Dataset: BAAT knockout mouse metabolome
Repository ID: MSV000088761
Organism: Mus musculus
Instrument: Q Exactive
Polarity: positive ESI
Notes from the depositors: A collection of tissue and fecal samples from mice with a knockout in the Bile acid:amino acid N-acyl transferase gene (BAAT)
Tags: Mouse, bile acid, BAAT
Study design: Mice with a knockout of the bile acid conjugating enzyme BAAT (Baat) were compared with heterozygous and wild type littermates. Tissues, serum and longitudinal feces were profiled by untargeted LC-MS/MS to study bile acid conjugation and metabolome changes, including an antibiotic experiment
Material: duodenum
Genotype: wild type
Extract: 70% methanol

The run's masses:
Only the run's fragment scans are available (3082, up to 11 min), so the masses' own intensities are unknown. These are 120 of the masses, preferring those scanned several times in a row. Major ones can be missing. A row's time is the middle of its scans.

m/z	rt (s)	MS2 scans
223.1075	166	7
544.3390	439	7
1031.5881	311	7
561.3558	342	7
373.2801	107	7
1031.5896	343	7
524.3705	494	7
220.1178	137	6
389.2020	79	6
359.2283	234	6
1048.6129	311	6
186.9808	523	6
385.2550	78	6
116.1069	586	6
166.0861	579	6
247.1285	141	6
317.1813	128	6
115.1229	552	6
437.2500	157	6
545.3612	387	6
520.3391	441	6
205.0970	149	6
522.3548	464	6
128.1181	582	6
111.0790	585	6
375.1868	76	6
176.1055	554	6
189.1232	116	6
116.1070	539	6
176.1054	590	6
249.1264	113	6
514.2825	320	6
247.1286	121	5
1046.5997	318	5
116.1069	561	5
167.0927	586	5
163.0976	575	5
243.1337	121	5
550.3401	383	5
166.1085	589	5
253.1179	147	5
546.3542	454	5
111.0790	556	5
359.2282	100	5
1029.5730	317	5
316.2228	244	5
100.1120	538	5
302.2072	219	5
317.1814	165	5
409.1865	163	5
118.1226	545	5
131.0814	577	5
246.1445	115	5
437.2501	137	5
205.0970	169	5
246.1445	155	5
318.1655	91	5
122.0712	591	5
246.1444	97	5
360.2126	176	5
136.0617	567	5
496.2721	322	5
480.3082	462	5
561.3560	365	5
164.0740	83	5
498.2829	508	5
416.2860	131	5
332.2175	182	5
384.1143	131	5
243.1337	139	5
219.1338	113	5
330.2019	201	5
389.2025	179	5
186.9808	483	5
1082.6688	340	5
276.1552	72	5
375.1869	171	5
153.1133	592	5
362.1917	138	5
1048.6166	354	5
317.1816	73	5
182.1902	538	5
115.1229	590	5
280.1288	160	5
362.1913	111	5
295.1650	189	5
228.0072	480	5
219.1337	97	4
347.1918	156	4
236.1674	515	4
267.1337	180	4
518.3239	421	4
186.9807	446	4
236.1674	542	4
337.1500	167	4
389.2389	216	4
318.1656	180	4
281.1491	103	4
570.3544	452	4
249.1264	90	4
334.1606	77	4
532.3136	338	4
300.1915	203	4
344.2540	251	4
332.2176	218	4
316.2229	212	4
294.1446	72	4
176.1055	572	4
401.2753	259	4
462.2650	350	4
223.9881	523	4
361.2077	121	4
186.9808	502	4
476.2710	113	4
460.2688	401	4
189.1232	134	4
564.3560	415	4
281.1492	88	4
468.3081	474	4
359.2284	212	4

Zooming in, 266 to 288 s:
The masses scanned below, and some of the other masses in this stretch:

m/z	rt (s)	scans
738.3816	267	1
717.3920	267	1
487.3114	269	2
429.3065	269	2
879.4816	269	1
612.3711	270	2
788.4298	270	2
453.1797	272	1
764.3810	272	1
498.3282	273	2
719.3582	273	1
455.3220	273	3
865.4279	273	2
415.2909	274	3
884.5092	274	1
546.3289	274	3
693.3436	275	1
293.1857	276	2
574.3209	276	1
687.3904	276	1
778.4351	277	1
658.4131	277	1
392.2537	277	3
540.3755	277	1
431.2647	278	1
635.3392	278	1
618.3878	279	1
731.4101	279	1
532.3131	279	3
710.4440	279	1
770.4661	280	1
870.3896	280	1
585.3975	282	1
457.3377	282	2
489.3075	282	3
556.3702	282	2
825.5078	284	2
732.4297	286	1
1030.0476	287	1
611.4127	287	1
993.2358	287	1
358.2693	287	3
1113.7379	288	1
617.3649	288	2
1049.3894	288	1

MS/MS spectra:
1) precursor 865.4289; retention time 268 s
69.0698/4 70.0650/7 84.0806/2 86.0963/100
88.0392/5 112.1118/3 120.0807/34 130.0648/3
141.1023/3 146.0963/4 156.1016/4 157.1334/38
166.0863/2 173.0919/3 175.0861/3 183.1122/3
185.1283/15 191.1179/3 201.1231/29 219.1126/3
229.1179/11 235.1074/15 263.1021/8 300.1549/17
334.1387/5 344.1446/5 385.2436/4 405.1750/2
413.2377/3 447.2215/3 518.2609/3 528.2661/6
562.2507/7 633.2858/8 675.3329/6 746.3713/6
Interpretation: Best ion formula, uncertain: C39H61N8O14+.
Fragment ions:
m/z 69.0698 C5H9+
m/z 70.0650 C4H8N+
m/z 86.0963 C5H12N+
m/z 88.0392 C3H6NO2+
m/z 120.0807 C8H10N+
m/z 146.0963 C10H12N+
m/z 157.1334 C8H17N2O+
m/z 185.1283 C9H17N2O2+
m/z 201.1231 C9H17N2O3+
m/z 229.1179 C10H17N2O4+
m/z 235.1074 C12H15N2O3+
m/z 263.1021 C13H15N2O4+
m/z 300.1549 C13H22N3O5+
m/z 334.1387 C16H20N3O5+
m/z 344.1446 C14H22N3O7+
m/z 746.3713 C35H52N7O11+

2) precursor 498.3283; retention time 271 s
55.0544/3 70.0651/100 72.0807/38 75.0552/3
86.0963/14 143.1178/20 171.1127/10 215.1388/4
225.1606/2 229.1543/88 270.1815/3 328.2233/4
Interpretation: Tentatively CCC(C)C(N)C(=O)NC(C(=O)N1CCCC1C(=O)NC(C(=O)NC(C)C(=O)O)C(C)C)C(C)C or a related isomer (C24H43N5O6, [M+H]+). Class: Polypeptides.
Fragment ions:
m/z 70.0651 C4H8N+
m/z 72.0807 C4H10N+
m/z 86.0963 C5H12N+
m/z 143.1178 C7H15N2O+
m/z 171.1127 C8H15N2O2+
m/z 229.1543 C11H21N2O3+

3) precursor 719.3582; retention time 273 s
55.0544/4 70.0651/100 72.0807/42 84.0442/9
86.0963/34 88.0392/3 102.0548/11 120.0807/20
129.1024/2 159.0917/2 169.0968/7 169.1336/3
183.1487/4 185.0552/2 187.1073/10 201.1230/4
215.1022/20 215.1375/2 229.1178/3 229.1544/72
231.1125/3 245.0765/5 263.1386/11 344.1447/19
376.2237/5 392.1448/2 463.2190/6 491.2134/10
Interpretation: Likely formula C34H50N6O11 ([M+H]+, ion C34H51N6O11+).
Fragment ions:
m/z 70.0651 C4H8N+
m/z 72.0807 C4H10N+
m/z 84.0442 C4H6NO+
m/z 86.0963 C5H12N+
m/z 102.0548 C4H8NO2+
m/z 120.0807 C8H10N+
m/z 169.0968 C8H13N2O2+
m/z 187.1073 C8H15N2O3+
m/z 215.1022 C9H15N2O4+
m/z 229.1544 C11H21N2O3+
m/z 245.0765 C9H13N2O6+
m/z 263.1386 C14H19N2O3+
m/z 344.1447 C14H22N3O7+
m/z 376.2237 C20H30N3O4+
m/z 463.2190 C22H31N4O7+
m/z 491.2134 C23H31N4O8+
Possible structures for C34H50N6O11 [M+H]+ (probability):
CCC(C)C(NC(=O)C1CCCN1C(=O)C(Cc1ccccc1)NC(=O)C(CCC(=O)O)NC(=O)C(CC(=O)O)NC(=O)C(N)C(C)C)C(=O)O (in silico): 20%
not listed: 80%

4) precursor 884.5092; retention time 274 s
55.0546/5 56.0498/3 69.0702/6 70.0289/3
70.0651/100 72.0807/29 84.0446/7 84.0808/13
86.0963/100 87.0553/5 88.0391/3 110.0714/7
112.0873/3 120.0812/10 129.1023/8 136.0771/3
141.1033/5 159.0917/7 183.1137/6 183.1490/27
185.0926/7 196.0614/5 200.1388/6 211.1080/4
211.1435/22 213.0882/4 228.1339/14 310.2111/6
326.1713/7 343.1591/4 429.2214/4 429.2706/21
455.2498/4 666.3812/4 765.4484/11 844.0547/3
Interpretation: Small ions: 159.0917 C10H11N2+, 129.1023 C6H13N2O+, 120.0812 C8H10N+, 110.0714 C5H8N3+, 87.0553 C3H7N2O+, 86.0963 C5H12N+, 84.0808 C5H10N+, 84.0446 C4H6NO+, 72.0807 C4H10N+, 70.0651 C4H8N+, 69.0702 C5H9+. Commonly read as 86.0963 (leucine or isoleucine immonium), 70.0651 (proline immonium), though other structures fit. No confident formula. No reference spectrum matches.

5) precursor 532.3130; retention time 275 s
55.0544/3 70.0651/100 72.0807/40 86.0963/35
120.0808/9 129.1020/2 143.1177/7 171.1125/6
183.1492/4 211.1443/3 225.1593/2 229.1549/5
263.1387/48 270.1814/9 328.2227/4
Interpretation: Likely formula C27H41N5O6 ([M+H]+, ion C27H42N5O6+). Class: Polypeptides.
Fragment ions:
m/z 70.0651 C4H8N+
m/z 72.0807 C4H10N+
m/z 86.0963 C5H12N+
m/z 120.0808 C8H10N+
m/z 143.1177 C7H15N2O+
m/z 171.1125 C8H15N2O2+
m/z 229.1549 C11H21N2O3+
m/z 263.1387 C14H19N2O3+
m/z 270.1814 C13H24N3O3+

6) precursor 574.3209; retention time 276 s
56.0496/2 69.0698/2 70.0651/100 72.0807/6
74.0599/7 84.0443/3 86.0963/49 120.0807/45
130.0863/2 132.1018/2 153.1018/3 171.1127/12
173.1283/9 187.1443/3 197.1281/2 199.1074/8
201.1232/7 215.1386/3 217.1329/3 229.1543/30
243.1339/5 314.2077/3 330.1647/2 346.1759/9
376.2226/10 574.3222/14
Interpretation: Likely formula C29H43N5O7 ([M+H]+, ion C29H44N5O7+). Class: Polypeptides.
Fragment ions:
m/z 70.0651 C4H8N+
m/z 72.0807 C4H10N+
m/z 74.0599 C3H8NO+
m/z 86.0963 C5H12N+
m/z 120.0807 C8H10N+
m/z 171.1127 C8H15N2O2+
m/z 173.1283 C8H17N2O2+
m/z 199.1074 C9H15N2O3+
m/z 201.1232 C9H17N2O3+
m/z 229.1543 C11H21N2O3+
m/z 243.1339 C11H19N2O4+
m/z 346.1759 C18H24N3O4+
m/z 376.2226 C20H30N3O4+
m/z 574.3222 C29H44N5O7+ precursor

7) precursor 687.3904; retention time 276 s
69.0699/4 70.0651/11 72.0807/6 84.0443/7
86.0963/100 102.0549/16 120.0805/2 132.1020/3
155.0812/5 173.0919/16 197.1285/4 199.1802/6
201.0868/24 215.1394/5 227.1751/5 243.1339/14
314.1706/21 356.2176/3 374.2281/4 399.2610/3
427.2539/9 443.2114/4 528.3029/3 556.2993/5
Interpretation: Likely formula C31H54N6O11 ([M+H]+, ion C31H55N6O11+). Class: Carboxylic acids and derivatives.
Fragment ions:
m/z 69.0699 C5H9+
m/z 70.0651 C4H8N+
m/z 72.0807 C4H10N+
m/z 84.0443 C4H6NO+
m/z 86.0963 C5H12N+
m/z 102.0549 C4H8NO2+
m/z 155.0812 C7H11N2O2+
m/z 173.0919 C7H13N2O3+
m/z 199.1802 C11H23N2O+
m/z 201.0868 C8H13N2O4+
m/z 215.1394 C10H19N2O3+
m/z 227.1751 C12H23N2O2+
m/z 243.1339 C11H19N2O4+
m/z 314.1706 C14H24N3O5+
m/z 374.2281 C17H32N3O6+

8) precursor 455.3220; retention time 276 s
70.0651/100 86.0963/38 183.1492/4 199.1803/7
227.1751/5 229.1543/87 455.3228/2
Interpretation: The ion is C23H43N4O5+. Class: Polypeptides.
Fragment ions:
m/z 70.0651 C4H8N+
m/z 86.0963 C5H12N+
m/z 183.1492 C10H19N2O+
m/z 199.1803 C11H23N2O+
m/z 227.1751 C12H23N2O2+
m/z 229.1543 C11H21N2O3+
m/z 455.3228 C23H43N4O5+ precursor

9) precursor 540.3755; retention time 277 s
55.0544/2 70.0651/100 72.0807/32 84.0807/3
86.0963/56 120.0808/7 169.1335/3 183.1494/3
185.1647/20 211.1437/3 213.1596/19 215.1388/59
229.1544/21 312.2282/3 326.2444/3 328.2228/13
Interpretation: Likely formula C27H49N5O6 ([M+H]+, ion C27H50N5O6+).
Fragment ions:
m/z 70.0651 C4H8N+
m/z 72.0807 C4H10N+
m/z 86.0963 C5H12N+
m/z 120.0808 C8H10N+
m/z 185.1647 C10H21N2O+
m/z 213.1596 C11H21N2O2+
m/z 215.1388 C10H19N2O3+
m/z 229.1544 C11H21N2O3+
m/z 328.2228 C16H30N3O4+

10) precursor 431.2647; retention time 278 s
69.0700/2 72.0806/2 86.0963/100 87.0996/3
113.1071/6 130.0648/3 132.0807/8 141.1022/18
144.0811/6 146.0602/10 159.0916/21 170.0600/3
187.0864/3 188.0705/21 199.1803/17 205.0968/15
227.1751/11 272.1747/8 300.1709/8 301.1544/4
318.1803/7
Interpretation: Likely formula C23H34N4O4 ([M+H]+, ion C23H35N4O4+). Class: Polypeptides.
Fragment ions:
m/z 86.0963 C5H12N+
m/z 113.1071 C6H13N2+
m/z 132.0807 C9H10N+
m/z 141.1022 C7H13N2O+
m/z 144.0811 C10H10N+
m/z 146.0602 C9H8NO+
m/z 159.0916 C10H11N2+
m/z 188.0705 C11H10NO2+
m/z 199.1803 C11H23N2O+
m/z 205.0968 C11H13N2O2+
m/z 227.1751 C12H23N2O2+
m/z 272.1747 C16H22N3O+
m/z 300.1709 C17H22N3O2+
m/z 301.1544 C17H21N2O3+
m/z 318.1803 C17H24N3O3+
Possible structures for C23H34N4O4 [M+H]+ (probability):
CC(C)CC(N)C(=O)NC(CC(C)C)C(=O)NC(Cc1c[nH]c2ccccc12)C(=O)O: 7%
CCC(C)C(NC(=O)C(N)CC(C)C)C(=O)NC(Cc1c[nH]c2ccccc12)C(=O)O: 4%
not listed: 89%

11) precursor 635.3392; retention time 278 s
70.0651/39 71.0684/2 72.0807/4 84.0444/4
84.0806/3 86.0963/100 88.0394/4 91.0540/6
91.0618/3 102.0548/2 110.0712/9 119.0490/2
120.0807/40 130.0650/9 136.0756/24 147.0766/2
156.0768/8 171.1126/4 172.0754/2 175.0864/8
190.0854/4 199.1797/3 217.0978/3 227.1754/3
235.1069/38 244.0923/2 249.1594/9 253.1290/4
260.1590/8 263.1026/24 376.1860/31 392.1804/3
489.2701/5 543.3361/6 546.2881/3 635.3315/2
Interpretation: Likely formula C30H46N6O9 ([M+H]+, ion C30H47N6O9+).
Fragment ions:
m/z 70.0651 C4H8N+
m/z 86.0963 C5H12N+
m/z 91.0540 C7H7+
m/z 110.0712 C5H8N3+
m/z 120.0807 C8H10N+
m/z 130.0650 C9H8N+
m/z 136.0756 C8H10NO+
m/z 156.0768 C6H10N3O2+
m/z 171.1126 C8H15N2O2+
m/z 175.0864 C10H11N2O+
m/z 235.1069 C12H15N2O3+
m/z 249.1594 C14H21N2O2+
m/z 253.1290 C11H17N4O3+
m/z 263.1026 C13H15N2O4+
m/z 376.1860 C19H26N3O5+
m/z 489.2701 C25H37N4O6+

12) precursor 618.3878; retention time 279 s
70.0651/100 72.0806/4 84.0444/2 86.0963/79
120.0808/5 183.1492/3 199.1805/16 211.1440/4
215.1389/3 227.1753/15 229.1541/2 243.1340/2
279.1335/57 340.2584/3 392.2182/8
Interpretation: Small ions: 86.0963 C5H12N+, 70.0651 C4H8N+. Commonly read as 86.0963 (leucine or isoleucine immonium), 70.0651 (proline immonium), though other structures fit. No confident formula. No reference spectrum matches.

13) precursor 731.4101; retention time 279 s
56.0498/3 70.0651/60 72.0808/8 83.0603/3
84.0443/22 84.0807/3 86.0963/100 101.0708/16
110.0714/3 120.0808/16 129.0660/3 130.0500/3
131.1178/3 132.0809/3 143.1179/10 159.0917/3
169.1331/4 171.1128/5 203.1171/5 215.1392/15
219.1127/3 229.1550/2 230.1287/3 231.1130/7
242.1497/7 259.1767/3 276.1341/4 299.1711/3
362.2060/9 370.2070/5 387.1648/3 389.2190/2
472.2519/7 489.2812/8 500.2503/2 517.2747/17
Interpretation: Likely formula C35H54N8O9 ([M+H]+, ion C35H55N8O9+). Class: Polypeptides.
Fragment ions:
m/z 70.0651 C4H8N+
m/z 72.0808 C4H10N+
m/z 84.0443 C4H6NO+
m/z 86.0963 C5H12N+
m/z 101.0708 C4H9N2O+
m/z 120.0808 C8H10N+
m/z 143.1179 C7H15N2O+
m/z 171.1128 C8H15N2O2+
m/z 203.1171 C12H15N2O+
m/z 215.1392 C10H19N2O3+
m/z 231.1130 C13H15N2O2+
m/z 242.1497 C11H20N3O3+
m/z 276.1341 C14H18N3O3+
m/z 517.2747 C25H37N6O6+

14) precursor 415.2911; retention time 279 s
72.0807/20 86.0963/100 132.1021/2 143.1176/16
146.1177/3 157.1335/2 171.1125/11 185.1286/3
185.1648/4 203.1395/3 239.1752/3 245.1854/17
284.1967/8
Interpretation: Tentatively CC(C)CC(NC(=O)C(CC(C)C)NC(=O)C(NC(=O)C(C)N)C(C)C)C(=O)O or a related isomer (C20H38N4O5, [M+H]+). Class: Polypeptides.
Fragment ions:
m/z 72.0807 C4H10N+
m/z 86.0963 C5H12N+
m/z 143.1176 C7H15N2O+
m/z 171.1125 C8H15N2O2+
m/z 185.1648 C10H21N2O+
m/z 245.1854 C12H25N2O3+
m/z 284.1967 C14H26N3O3+

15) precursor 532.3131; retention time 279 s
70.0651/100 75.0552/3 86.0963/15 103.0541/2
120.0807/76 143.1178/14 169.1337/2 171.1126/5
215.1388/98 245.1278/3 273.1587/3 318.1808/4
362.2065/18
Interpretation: Likely formula C27H41N5O6 ([M+H]+, ion C27H42N5O6+). Class: Polypeptides.
Fragment ions:
m/z 70.0651 C4H8N+
m/z 86.0963 C5H12N+
m/z 120.0807 C8H10N+
m/z 143.1178 C7H15N2O+
m/z 171.1126 C8H15N2O2+
m/z 215.1388 C10H19N2O3+
m/z 362.2065 C19H28N3O4+
Possible structures for C27H41N5O6 [M+H]+ (probability):
CCC(C)C(NC(=O)CN)C(=O)NC(Cc1ccccc1)C(=O)N1CCCC1C(=O)NC(C(=O)O)C(C)C (in silico): 18%
not listed: 82%

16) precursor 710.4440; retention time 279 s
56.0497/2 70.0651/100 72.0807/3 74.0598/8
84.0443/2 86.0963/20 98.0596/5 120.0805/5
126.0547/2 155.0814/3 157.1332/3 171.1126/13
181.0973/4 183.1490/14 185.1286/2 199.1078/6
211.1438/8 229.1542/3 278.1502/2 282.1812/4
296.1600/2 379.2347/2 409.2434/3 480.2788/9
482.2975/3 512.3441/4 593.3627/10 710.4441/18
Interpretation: Likely formula C34H59N7O9 ([M+H]+, ion C34H60N7O9+). Class: Polypeptides.
Fragment ions:
m/z 70.0651 C4H8N+
m/z 74.0598 C3H8NO+
m/z 86.0963 C5H12N+
m/z 98.0596 C5H8NO+
m/z 120.0805 C8H10N+
m/z 171.1126 C8H15N2O2+
m/z 183.1490 C10H19N2O+
m/z 199.1078 C9H15N2O3+
m/z 211.1438 C11H19N2O2+
m/z 282.1812 C14H24N3O3+
m/z 710.4441 C34H60N7O9+ precursor

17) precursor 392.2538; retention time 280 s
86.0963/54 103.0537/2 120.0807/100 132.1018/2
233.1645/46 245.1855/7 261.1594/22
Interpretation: Tentatively Phe-Leu-Ile, CCC(C)C(NC(=O)C(CC(C)C)NC(=O)C(N)Cc1ccccc1)C(=O)O or a related isomer (C21H33N3O4, [M+H]+). Class: Polypeptides.
Fragment ions:
m/z 86.0963 C5H12N+
m/z 120.0807 C8H10N+
m/z 233.1645 C14H21N2O+
m/z 245.1855 C12H25N2O3+
m/z 261.1594 C15H21N2O2+

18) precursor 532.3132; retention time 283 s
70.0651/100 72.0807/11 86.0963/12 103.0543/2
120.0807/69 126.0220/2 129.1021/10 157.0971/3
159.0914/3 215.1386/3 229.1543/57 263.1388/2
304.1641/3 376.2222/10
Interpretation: Likely formula C27H41N5O6 ([M+H]+, ion C27H42N5O6+). Class: Polypeptides. This scan alone may not settle the call.
Fragment ions:
m/z 70.0651 C4H8N+
m/z 72.0807 C4H10N+
m/z 86.0963 C5H12N+
m/z 120.0807 C8H10N+
m/z 129.1021 C6H13N2O+
m/z 229.1543 C11H21N2O3+
m/z 376.2222 C20H30N3O4+
Possible structures for C27H41N5O6 [M+H]+ (probability):
CCC(C)C(NC(=O)CN)C(=O)NC(Cc1ccccc1)C(=O)N1CCCC1C(=O)NC(C(=O)O)C(C)C (in silico): 14%
not listed: 86%

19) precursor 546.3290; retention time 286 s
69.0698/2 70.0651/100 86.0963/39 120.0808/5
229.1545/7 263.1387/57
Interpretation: Best ion formula, uncertain: C28H44N5O6+. Class: Polypeptides.
Fragment ions:
m/z 70.0651 C4H8N+
m/z 86.0963 C5H12N+
m/z 120.0808 C8H10N+
m/z 229.1545 C11H21N2O3+
m/z 263.1387 C14H19N2O3+

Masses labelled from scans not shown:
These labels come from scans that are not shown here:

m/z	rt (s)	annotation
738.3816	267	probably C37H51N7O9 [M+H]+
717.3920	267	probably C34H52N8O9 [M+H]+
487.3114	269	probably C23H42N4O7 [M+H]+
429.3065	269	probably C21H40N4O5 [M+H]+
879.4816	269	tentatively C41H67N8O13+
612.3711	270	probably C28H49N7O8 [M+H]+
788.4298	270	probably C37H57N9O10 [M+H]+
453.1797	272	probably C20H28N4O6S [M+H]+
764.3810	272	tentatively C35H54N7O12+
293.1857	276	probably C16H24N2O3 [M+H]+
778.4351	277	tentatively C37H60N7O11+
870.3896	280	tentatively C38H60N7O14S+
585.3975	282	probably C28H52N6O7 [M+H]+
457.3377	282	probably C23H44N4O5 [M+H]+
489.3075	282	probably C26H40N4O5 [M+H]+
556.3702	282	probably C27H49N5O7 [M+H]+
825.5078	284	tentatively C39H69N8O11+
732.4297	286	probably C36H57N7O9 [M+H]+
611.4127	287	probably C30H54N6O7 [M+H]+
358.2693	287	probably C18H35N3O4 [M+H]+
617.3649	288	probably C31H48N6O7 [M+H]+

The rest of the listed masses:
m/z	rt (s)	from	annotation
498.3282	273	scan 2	tentatively CCC(C)C(N)C(=O)NC(C(=O)N1CCCC1C(=O)NC(C(=O)NC(C)C(=O)O)C(C)C)C(C)C or an isomer, C24H43N5O6 [M+H]+
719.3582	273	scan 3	probably C34H50N6O11 [M+H]+
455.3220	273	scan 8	C23H43N4O5+
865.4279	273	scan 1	tentatively C39H61N8O14+
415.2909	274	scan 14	tentatively CC(C)CC(NC(=O)C(CC(C)C)NC(=O)C(NC(=O)C(C)N)C(C)C)C(=O)O or an isomer, C20H38N4O5 [M+H]+
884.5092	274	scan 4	unknown
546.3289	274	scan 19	tentatively C28H44N5O6+
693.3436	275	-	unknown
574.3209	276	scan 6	probably C29H43N5O7 [M+H]+
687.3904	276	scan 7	probably C31H54N6O11 [M+H]+
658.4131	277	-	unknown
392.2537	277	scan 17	tentatively Phe-Leu-Ile or an isomer, C21H33N3O4 [M+H]+
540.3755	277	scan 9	probably C27H49N5O6 [M+H]+
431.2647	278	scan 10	probably C23H34N4O4 [M+H]+
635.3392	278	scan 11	probably C30H46N6O9 [M+H]+
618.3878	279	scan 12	unknown
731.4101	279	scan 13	probably C35H54N8O9 [M+H]+
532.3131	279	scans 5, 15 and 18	probably C27H41N5O6 [M+H]+
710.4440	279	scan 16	probably C34H59N7O9 [M+H]+
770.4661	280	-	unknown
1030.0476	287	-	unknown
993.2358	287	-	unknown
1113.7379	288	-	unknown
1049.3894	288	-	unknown